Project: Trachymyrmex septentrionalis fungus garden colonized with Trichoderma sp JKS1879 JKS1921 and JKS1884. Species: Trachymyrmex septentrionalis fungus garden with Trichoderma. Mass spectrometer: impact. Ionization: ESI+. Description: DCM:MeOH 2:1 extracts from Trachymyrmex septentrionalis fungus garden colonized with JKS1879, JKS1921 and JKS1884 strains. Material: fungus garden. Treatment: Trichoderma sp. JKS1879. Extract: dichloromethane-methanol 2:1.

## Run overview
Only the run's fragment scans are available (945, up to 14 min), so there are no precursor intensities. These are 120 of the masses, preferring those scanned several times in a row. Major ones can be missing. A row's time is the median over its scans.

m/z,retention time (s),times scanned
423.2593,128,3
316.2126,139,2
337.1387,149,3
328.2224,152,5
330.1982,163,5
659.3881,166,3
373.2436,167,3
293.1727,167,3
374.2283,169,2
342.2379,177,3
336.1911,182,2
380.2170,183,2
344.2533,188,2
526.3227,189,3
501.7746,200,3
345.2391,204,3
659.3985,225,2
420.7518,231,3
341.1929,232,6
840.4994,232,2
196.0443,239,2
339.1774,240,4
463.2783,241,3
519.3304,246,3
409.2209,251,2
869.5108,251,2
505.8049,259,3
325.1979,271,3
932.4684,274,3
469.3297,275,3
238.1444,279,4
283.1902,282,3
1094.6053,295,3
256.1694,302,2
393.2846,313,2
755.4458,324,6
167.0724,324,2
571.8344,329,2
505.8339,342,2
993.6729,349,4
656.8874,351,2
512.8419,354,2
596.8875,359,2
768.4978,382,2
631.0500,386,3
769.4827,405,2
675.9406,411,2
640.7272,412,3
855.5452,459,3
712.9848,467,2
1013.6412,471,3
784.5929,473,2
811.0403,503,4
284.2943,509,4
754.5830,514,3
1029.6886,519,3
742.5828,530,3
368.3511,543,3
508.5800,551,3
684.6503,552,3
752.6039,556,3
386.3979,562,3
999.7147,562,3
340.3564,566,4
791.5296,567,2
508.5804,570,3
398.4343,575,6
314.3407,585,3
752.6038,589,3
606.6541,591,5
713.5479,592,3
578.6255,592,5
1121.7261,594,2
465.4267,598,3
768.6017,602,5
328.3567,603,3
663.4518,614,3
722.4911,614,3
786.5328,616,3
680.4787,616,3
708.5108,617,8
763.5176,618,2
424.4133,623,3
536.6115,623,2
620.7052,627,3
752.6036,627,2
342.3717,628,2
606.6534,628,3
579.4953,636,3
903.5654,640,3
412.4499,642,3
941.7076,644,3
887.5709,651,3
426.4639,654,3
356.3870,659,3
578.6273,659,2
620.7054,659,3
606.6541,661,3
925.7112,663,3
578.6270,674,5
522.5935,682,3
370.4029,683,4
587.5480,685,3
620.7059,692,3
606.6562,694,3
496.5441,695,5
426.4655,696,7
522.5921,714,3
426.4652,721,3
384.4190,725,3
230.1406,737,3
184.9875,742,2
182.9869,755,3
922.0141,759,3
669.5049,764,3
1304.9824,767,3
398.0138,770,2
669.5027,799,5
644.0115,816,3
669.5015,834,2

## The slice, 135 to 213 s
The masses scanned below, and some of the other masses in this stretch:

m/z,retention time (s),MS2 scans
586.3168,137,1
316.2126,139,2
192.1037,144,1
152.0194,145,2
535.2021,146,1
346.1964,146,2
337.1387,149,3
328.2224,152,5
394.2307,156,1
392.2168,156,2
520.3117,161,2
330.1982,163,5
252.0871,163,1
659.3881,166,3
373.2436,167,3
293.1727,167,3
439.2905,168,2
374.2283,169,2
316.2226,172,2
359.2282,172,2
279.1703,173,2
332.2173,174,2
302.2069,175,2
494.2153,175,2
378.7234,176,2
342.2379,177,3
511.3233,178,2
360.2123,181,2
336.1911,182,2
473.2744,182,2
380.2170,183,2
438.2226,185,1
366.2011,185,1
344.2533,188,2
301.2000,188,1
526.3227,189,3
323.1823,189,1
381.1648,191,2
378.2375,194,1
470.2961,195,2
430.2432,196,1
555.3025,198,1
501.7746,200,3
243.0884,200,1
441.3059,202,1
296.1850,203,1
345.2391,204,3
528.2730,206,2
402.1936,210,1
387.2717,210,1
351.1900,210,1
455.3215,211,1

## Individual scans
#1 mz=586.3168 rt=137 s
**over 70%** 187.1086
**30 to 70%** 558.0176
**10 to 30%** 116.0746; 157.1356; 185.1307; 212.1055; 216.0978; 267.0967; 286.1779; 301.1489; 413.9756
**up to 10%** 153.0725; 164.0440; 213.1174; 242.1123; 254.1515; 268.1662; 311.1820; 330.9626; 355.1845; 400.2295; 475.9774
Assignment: Likely formula C25H43N7O9 ([M+H]+, ion C25H44N7O9+). This scan alone may not settle the call.
Peak formulas, by exact mass: 157.1356 C8H17N2O+; 185.1307 C9H17N2O2+; 187.1086 C8H15N2O3+; 254.1515 C12H20N3O3+; 268.1662 C13H22N3O3+; 355.1845 C12H27N4O8+

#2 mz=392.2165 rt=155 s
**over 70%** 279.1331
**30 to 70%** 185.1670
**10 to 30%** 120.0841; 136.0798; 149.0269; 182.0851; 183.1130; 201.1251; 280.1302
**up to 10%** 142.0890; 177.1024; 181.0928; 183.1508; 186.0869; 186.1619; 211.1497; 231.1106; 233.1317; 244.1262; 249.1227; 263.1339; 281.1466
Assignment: Ion formula probably C20H30N3O5+. This scan alone may not settle the call.

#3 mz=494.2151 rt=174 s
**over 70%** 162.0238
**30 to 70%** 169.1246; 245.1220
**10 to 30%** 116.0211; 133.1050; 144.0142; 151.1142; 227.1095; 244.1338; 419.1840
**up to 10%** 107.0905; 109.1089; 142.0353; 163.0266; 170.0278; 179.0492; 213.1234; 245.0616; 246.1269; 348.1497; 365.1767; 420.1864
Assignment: Likely formula C20H35N3O9S ([M+H]+, ion C20H36N3O9S+). Class: Carboxylic acids and derivatives.
Peak formulas, by exact mass: 133.1050 C7H17S+; 142.0353 C2H8NO6+; 162.0238 C5H8NO3S+; 170.0278 C7H8NO2S+; 213.1234 C10H17N2O3+; 244.1338 C15H18NO2+; 245.1220 C12H21O3S+; 348.1497 C15H26NO6S+; 365.1767 C15H29N2O6S+; 419.1840 C18H31N2O7S+ loss of C2H5NO2
Possible structures for C20H35N3O9S [M+H]+ (probability): NC(CCC(=O)NC(CSC(CCCCCCCO)CC(=O)O)C(=O)NCC(=O)O)C(=O)O (in silico): 0.18; none of these: 0.82

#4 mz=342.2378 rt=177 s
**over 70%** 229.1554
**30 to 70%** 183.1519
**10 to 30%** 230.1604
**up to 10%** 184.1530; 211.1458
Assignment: diprotin A, CCC(C)C(N)C(=O)N1CCCC1C(=O)NC(C(=O)O)C(C)CC or a close isomer (C17H31N3O4, [M+H]+).
Peak formulas, by exact mass: 211.1458 C11H19N2O2+; 229.1554 C11H21N2O3+
Possible structures for C17H31N3O4 [M+H]+ (probability): diprotin A, CCC(C)C(N)C(=O)N1CCCC1C(=O)NC(C(=O)O)C(C)CC: 0.39; Ile-Pro-Leu, CCC(C)C(N)C(=O)N1CCCC1C(=O)NC(CC(C)C)C(=O)O: 0.06; Leu-Pro-Ile, CCC(C)C(NC(=O)C1CCCN1C(=O)C(N)CC(C)C)C(=O)O: 0.05; none of these: 0.50

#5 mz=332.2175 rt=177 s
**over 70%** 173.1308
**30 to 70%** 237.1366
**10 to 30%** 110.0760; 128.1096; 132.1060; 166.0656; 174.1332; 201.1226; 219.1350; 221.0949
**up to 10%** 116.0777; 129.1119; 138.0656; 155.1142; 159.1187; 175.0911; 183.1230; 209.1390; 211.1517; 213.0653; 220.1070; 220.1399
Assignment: Likely formula C15H29N3O5 ([M+H]+, ion C15H30N3O5+).
Peak formulas, by exact mass: 159.1187 C12H15+; 166.0656 C12H8N+; 173.1308 C8H17N2O2+; 209.1390 C9H21O5+; 219.1350 C9H19N2O4+; 237.1366 C13H19NO3+•
Possible structures for C15H29N3O5 [M+H]+ (probability): Ser-Ile-Ile, CCC(C)C(NC(=O)C(NC(=O)C(N)CO)C(C)CC)C(=O)O: 0.15; Thr-Val-Leu, CC(C)CC(NC(=O)C(NC(=O)C(N)C(C)O)C(C)C)C(=O)O: 0.11; Ser-Leu-Leu, CC(C)CC(NC(=O)C(CC(C)C)NC(=O)C(N)CO)C(=O)O: 0.11; Ser-Leu-Ile, CCC(C)C(NC(=O)C(CC(C)C)NC(=O)C(N)CO)C(=O)O: 0.08; Ser-Ile-Leu, CCC(C)C(NC(=O)C(N)CO)C(=O)NC(CC(C)C)C(=O)O: 0.08; none of these: 0.47

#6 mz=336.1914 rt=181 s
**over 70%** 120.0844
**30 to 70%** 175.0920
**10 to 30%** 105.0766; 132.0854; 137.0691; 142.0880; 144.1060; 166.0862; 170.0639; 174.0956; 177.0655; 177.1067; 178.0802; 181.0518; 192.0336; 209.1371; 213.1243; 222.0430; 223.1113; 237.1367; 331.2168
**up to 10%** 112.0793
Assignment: Ion formula probably C17H26N3O4+. Some main peaks are unassigned, so the spectrum may be mixed.

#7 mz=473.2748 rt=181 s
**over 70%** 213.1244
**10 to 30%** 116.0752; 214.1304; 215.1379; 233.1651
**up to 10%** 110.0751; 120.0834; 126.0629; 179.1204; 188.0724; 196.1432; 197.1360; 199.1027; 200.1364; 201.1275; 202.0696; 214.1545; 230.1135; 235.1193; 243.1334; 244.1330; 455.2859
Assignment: Ion formula probably C25H37N4O5+.
Peak formulas, by exact mass: 188.0724 C11H10NO2+; 201.1275 C14H17O+; 213.1244 C10H17N2O3+; 214.1545 C10H20N3O2+; 230.1135 C9H16N3O4+; 233.1651 C14H21N2O+; 235.1193 C11H15N4O2+; 243.1334 C11H19N2O4+
Possible structures for C25H36N4O5 [M+H]+ (probability): Ile-Phe-Pro-Pro, CCC(C)C(N)C(=O)NC(Cc1ccccc1)C(=O)N1CCCC1C(=O)N1CCCC1C(=O)O: 0.12; CC(C)CC(NC(=O)C(N)Cc1ccccc1)C(=O)N1CCCC1C(=O)N1CCCC1C(=O)O (in silico): 0.04; CCC(C)C(NC(=O)C(N)Cc1ccccc1)C(=O)N1CCCC1C(=O)N1CCCC1C(=O)O (in silico): 0.03; CC(C)C(NC(=O)CC(N)Cc1ccccc1)C(=O)N1CCCC1C(=O)N1CCCC1C(=O)O (in silico): 0.03; none of these: 0.78

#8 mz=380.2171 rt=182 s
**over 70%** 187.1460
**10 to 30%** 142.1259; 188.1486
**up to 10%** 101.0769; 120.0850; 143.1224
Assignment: Likely formula C19H29N3O5 ([M+H]+, ion C19H30N3O5+). Class: Polypeptides.
Peak formulas, by exact mass: 187.1460 C9H19N2O2+
Possible structures for C19H29N3O5 [M+H]+ (probability): Thr-Leu-Phe, CC(C)CC(NC(=O)C(N)C(C)O)C(=O)NC(Cc1ccccc1)C(=O)O: 0.12; Thr-Ile-Phe, CCC(C)C(NC(=O)C(N)C(C)O)C(=O)NC(Cc1ccccc1)C(=O)O: 0.11; none of these: 0.77

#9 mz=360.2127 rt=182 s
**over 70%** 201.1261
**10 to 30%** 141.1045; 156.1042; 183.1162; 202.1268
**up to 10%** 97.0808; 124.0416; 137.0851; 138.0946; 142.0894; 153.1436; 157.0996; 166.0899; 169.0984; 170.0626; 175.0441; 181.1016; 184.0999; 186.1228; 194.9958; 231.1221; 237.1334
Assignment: Likely formula C16H29N3O6 ([M+H]+, ion C16H30N3O6+). Class: Polypeptides. This scan alone may not settle the call.
Peak formulas, by exact mass: 169.0984 C8H13N2O2+; 201.1261 C9H17N2O3+
Possible structures for C16H29N3O6 [M+H]+ (probability): Asp-Ile-Ile, CCC(C)C(NC(=O)C(NC(=O)C(N)CC(=O)O)C(C)CC)C(=O)O: 0.10; Asp-Leu-Ile, CCC(C)C(NC(=O)C(CC(C)C)NC(=O)C(N)CC(=O)O)C(=O)O: 0.07; Asp-Leu-Leu, CC(C)CC(NC(=O)C(CC(C)C)NC(=O)C(N)CC(=O)O)C(=O)O: 0.07; Asp-Ile-Leu, CCC(C)C(NC(=O)C(N)CC(=O)O)C(=O)NC(CC(C)C)C(=O)O: 0.07; none of these: 0.69

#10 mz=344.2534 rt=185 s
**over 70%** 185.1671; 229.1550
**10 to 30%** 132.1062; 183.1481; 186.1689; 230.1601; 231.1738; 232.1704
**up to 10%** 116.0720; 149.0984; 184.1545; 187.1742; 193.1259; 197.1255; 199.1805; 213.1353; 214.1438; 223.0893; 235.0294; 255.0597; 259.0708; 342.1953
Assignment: Ion formula probably C17H34N3O4+.
Peak formulas, by exact mass: 116.0720 C5H10NO2+; 185.1671 C10H21N2O+; 199.1805 C11H23N2O+; 214.1438 C11H20NO3+; 229.1550 C11H21N2O3+; 231.1738 C14H21N3+•; 232.1704 C15H22NO+

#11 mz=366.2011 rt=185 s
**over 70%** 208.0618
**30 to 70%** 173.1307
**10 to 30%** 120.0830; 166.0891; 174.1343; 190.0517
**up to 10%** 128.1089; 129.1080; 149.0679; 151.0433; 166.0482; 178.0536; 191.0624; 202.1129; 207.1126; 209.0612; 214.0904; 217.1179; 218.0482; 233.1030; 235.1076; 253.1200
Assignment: Likely formula C18H27N3O5 ([M+H]+, ion C18H28N3O5+).
Peak formulas, by exact mass: 128.1089 C7H14NO+; 173.1307 C8H17N2O2+; 190.0517 C10H8NO3+; 207.1126 C11H15N2O2+; 208.0618 C10H10NO4+; 253.1200 C12H17N2O4+
Possible structures for C18H27N3O5 [M+H]+ (probability): Leu-Ser-Phe, CC(C)CC(N)C(=O)NC(CO)C(=O)NC(Cc1ccccc1)C(=O)O: 0.05; Ser-Leu-Phe, CC(C)CC(NC(=O)C(N)CO)C(=O)NC(Cc1ccccc1)C(=O)O: 0.04; Val-Thr-Phe, CC(C)C(N)C(=O)NC(C(=O)NC(Cc1ccccc1)C(=O)O)C(C)O: 0.03; none of these: 0.88

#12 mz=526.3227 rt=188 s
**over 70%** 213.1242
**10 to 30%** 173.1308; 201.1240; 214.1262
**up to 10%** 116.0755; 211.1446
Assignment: [M+H]+ of C25H43N5O7; a weak lead is CCC(C)C(NC(=O)C(CO)NC(=O)C(N)CC(C)C)C(=O)N1CCCC1C(=O)N1CCCC1C(=O)O or something close to it. Class: Polypeptides.
Peak formulas, by exact mass: 201.1240 C9H17N2O3+; 213.1242 C10H17N2O3+
Possible structures for C25H43N5O7 [M+H]+ (probability): CCC(C)C(NC(=O)C(CO)NC(=O)C(N)CC(C)C)C(=O)N1CCCC1C(=O)N1CCCC1C(=O)O: 0.10; none of these: 0.90

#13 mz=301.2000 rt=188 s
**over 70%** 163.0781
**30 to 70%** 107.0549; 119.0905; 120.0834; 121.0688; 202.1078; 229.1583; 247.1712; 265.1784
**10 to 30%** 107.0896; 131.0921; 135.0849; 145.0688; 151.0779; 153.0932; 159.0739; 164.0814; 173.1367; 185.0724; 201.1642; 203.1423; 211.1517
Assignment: Ion formula probably C16H29O5+. Some main peaks are unassigned, so the spectrum may be mixed.

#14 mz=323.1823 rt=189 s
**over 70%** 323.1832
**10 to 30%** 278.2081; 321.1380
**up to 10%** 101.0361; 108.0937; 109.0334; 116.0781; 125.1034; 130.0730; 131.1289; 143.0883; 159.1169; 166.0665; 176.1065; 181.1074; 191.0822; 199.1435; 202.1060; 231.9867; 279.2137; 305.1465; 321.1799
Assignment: Ion formula probably C16H28NaO5+. Another ion of the same compound would help confirm this.

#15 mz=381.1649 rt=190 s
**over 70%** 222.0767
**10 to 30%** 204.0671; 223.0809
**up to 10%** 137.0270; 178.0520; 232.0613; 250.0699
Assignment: Likely formula C18H24N2O7 ([M+H]+, ion C18H25N2O7+). Class: Carboxylic acids and derivatives.
Peak formulas, by exact mass: 178.0520 C9H8NO3+; 204.0671 C11H10NO3+; 222.0767 C11H12NO4+; 232.0613 C12H10NO4+

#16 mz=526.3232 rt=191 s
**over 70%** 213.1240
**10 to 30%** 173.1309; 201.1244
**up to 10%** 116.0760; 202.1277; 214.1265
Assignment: Ion formula probably C25H44N5O7+.
Peak formulas, by exact mass: 201.1244 C9H17N2O3+; 213.1240 C10H17N2O3+

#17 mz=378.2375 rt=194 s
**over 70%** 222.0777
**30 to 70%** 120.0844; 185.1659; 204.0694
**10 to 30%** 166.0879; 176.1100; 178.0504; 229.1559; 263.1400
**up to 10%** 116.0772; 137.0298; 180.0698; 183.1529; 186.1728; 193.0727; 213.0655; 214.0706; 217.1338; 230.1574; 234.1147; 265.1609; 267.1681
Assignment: Likely formula C20H31N3O4 ([M+H]+, ion C20H32N3O4+).
Peak formulas, by exact mass: 166.0879 C9H12NO2+; 178.0504 C9H8NO3+; 185.1659 C10H21N2O+; 204.0694 C14H8N2+•; 217.1338 C13H17N2O+; 222.0777 C11H12NO4+; 229.1559 C11H21N2O3+; 234.1147 C13H16NO3+; 263.1400 C14H19N2O3+; 265.1609 C19H21O+

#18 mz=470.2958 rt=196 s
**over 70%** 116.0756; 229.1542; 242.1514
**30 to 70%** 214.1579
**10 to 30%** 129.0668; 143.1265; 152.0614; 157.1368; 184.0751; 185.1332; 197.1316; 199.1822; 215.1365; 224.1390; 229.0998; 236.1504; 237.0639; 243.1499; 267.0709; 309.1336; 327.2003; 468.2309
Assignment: Ion formula probably C22H40N5O6+.
Peak formulas, by exact mass: 129.0668 C5H9N2O2+; 185.1332 C14H17+; 199.1822 C11H23N2O+; 224.1390 C11H18N3O2+; 229.0998 C13H13N2O2+; 237.0639 C9H9N4O4+; 242.1514 C11H20N3O3+; 243.1499 C15H19N2O+
Possible structures for C22H39N5O6 [M+H]+ (probability): Gln-Leu-Leu-Pro, CC(C)CC(NC(=O)C(N)CCC(N)=O)C(=O)NC(CC(C)C)C(=O)N1CCCC1C(=O)O: 0.20; none of these: 0.80

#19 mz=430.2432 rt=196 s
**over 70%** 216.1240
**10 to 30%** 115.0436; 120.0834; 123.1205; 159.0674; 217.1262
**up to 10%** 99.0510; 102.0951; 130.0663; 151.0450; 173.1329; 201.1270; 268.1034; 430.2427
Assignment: [M+H]+ of C21H35NO8; best candidate, uncertain: COC(=O)CCC(=O)OCCN1C(C)(C)CC(OC(=O)CCC(=O)OC)CC1(C)C. This scan alone may not settle the call.
Peak formulas, by exact mass: 173.1329 C13H17+; 201.1270 C14H17O+; 216.1240 C10H18NO4+; 430.2427 precursor
Possible structures for C21H35NO8 [M+H]+ (probability): COC(=O)CCC(=O)OCCN1C(C)(C)CC(OC(=O)CCC(=O)OC)CC1(C)C: 0.60; none of these: 0.40

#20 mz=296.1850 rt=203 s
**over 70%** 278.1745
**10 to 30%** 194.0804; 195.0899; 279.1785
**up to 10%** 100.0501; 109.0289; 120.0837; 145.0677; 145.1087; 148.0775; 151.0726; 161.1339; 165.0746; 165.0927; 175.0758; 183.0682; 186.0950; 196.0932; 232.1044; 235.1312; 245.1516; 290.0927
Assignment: Likely formula C16H25NO4 ([M+H]+, ion C16H26NO4+).
Peak formulas, by exact mass: 109.0289 C6H5O2+; 148.0775 C9H10NO+; 161.1339 C12H17+; 165.0927 C10H13O2+; 195.0899 C10H13NO3+•; 278.1745 C16H24NO3+ loss of H2O

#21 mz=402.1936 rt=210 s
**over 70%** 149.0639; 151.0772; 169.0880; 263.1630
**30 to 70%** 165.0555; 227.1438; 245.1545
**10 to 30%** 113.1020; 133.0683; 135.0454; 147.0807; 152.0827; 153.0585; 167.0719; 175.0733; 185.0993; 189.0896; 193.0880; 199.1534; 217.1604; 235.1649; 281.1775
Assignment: Likely formula C19H31NO6S ([M+H]+, ion C19H32NO6S+).
Peak formulas, by exact mass: 133.0683 C6H13OS+; 135.0454 C8H7O2+; 147.0807 C10H11O+; 149.0639 C6H13O2S+; 151.0772 C9H11O2+; 153.0585 C5H13O3S+; 165.0555 C9H9O3+; 167.0719 C9H11O3+; 169.0880 C9H13O3+; 185.0993 C10H17OS+; 193.0880 C11H13O3+; 199.1534 C12H23S+; 217.1604 C15H21O+; 227.1438 C16H19O+; 245.1545 C16H21O2+

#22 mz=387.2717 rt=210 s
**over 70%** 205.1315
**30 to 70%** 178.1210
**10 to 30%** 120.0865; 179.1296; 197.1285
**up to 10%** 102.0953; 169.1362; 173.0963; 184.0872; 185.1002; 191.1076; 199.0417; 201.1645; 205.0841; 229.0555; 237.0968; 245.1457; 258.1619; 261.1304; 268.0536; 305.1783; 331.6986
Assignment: The ion is C20H36N4NaO2+. This scan alone may not settle the call.
Peak formulas, by exact mass: 173.0963 C12H13O+; 178.1210 C9H17NNaO+; 179.1296 C9H15N4+; 184.0872 C11H10N3+; 191.1076 C12H15O2+; 201.1645 C15H21+; 205.1315 C10H18N2NaO+

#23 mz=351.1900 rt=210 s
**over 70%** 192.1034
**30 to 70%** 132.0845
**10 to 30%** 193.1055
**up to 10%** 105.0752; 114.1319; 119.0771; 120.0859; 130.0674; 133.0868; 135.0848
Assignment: Ion formula probably C18H27N2O5+. This scan alone may not settle the call.
Peak formulas, by exact mass: 192.1034 C11H14NO2+

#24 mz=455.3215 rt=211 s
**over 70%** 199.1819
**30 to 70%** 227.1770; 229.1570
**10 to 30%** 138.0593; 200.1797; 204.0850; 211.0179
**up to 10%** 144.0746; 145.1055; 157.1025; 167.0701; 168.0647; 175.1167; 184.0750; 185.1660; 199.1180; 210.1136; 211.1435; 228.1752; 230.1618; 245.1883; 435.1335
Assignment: Ion formula probably C23H43N4O5+.
Peak formulas, by exact mass: 157.1025 C12H13+; 185.1660 C10H21N2O+; 199.1819 C11H23N2O+; 210.1136 C11H16NO3+; 227.1770 C12H23N2O2+; 228.1752 C16H22N+; 229.1570 C11H21N2O3+; 245.1883 C12H25N2O3+
Possible structures for C23H42N4O5 [M+H]+ (probability): Ile-Ile-Ile-Pro, CCC(C)C(N)C(=O)NC(C(=O)NC(C(=O)N1CCCC1C(=O)O)C(C)CC)C(C)CC: 0.20; CC(C)CC(N)C(=O)NC(CC(C)C)C(=O)NC(CC(C)C)C(=O)N1CCCC1C(=O)O: 0.03; none of these: 0.77

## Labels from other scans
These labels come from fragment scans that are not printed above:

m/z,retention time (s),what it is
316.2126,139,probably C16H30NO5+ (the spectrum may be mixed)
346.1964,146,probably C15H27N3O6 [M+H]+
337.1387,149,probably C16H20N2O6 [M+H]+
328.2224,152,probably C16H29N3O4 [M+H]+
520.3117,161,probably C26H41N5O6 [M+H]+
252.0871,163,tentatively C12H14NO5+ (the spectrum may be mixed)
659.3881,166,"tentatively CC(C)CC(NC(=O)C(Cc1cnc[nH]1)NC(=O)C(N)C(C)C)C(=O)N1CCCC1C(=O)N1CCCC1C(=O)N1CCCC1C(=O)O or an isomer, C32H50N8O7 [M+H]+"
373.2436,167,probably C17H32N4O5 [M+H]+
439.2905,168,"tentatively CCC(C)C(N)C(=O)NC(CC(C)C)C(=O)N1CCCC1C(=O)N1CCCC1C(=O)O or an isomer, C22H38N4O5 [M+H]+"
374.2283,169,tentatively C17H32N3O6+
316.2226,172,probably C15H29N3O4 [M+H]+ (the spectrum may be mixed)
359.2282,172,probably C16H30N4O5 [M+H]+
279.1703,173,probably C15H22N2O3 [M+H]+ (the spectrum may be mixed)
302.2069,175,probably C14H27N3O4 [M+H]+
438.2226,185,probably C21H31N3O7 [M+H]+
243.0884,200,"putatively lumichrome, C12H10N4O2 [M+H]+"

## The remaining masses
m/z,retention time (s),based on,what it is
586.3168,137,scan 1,probably C25H43N7O9 [M+H]+
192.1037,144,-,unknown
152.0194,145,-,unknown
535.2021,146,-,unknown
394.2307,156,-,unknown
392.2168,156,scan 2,tentatively C20H30N3O5+
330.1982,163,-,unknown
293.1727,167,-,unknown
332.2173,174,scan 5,probably C15H29N3O5 [M+H]+
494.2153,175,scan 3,probably C20H35N3O9S [M+H]+
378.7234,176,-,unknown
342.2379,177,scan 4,"diprotin A or an isomer, C17H31N3O4 [M+H]+"
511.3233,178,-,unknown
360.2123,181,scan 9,probably C16H29N3O6 [M+H]+
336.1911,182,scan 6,tentatively C17H26N3O4+ (the spectrum may be mixed)
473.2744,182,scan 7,tentatively C25H37N4O5+
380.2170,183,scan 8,probably C19H29N3O5 [M+H]+
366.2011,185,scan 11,probably C18H27N3O5 [M+H]+
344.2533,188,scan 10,tentatively C17H34N3O4+
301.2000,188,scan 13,tentatively C16H29O5+ (the spectrum may be mixed)
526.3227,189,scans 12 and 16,"tentatively CCC(C)C(NC(=O)C(CO)NC(=O)C(N)CC(C)C)C(=O)N1CCCC1C(=O)N1CCCC1C(=O)O or an isomer, C25H43N5O7 [M+H]+"
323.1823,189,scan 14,tentatively C16H28NaO5+
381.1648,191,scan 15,probably C18H24N2O7 [M+H]+
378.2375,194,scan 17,probably C20H31N3O4 [M+H]+
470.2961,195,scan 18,tentatively C22H40N5O6+
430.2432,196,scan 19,"tentatively COC(=O)CCC(=O)OCCN1C(C)(C)CC(OC(=O)CCC(=O)OC)CC1(C)C, C21H35NO8 [M+H]+, usually a lab contaminant"
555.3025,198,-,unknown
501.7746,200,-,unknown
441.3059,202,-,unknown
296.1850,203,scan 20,probably C16H25NO4 [M+H]+
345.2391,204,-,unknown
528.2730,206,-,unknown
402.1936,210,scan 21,probably C19H31NO6S [M+H]+
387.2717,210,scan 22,probably C20H36N4NaO2+
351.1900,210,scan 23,tentatively C18H27N2O5+
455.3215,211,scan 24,tentatively C23H43N4O5+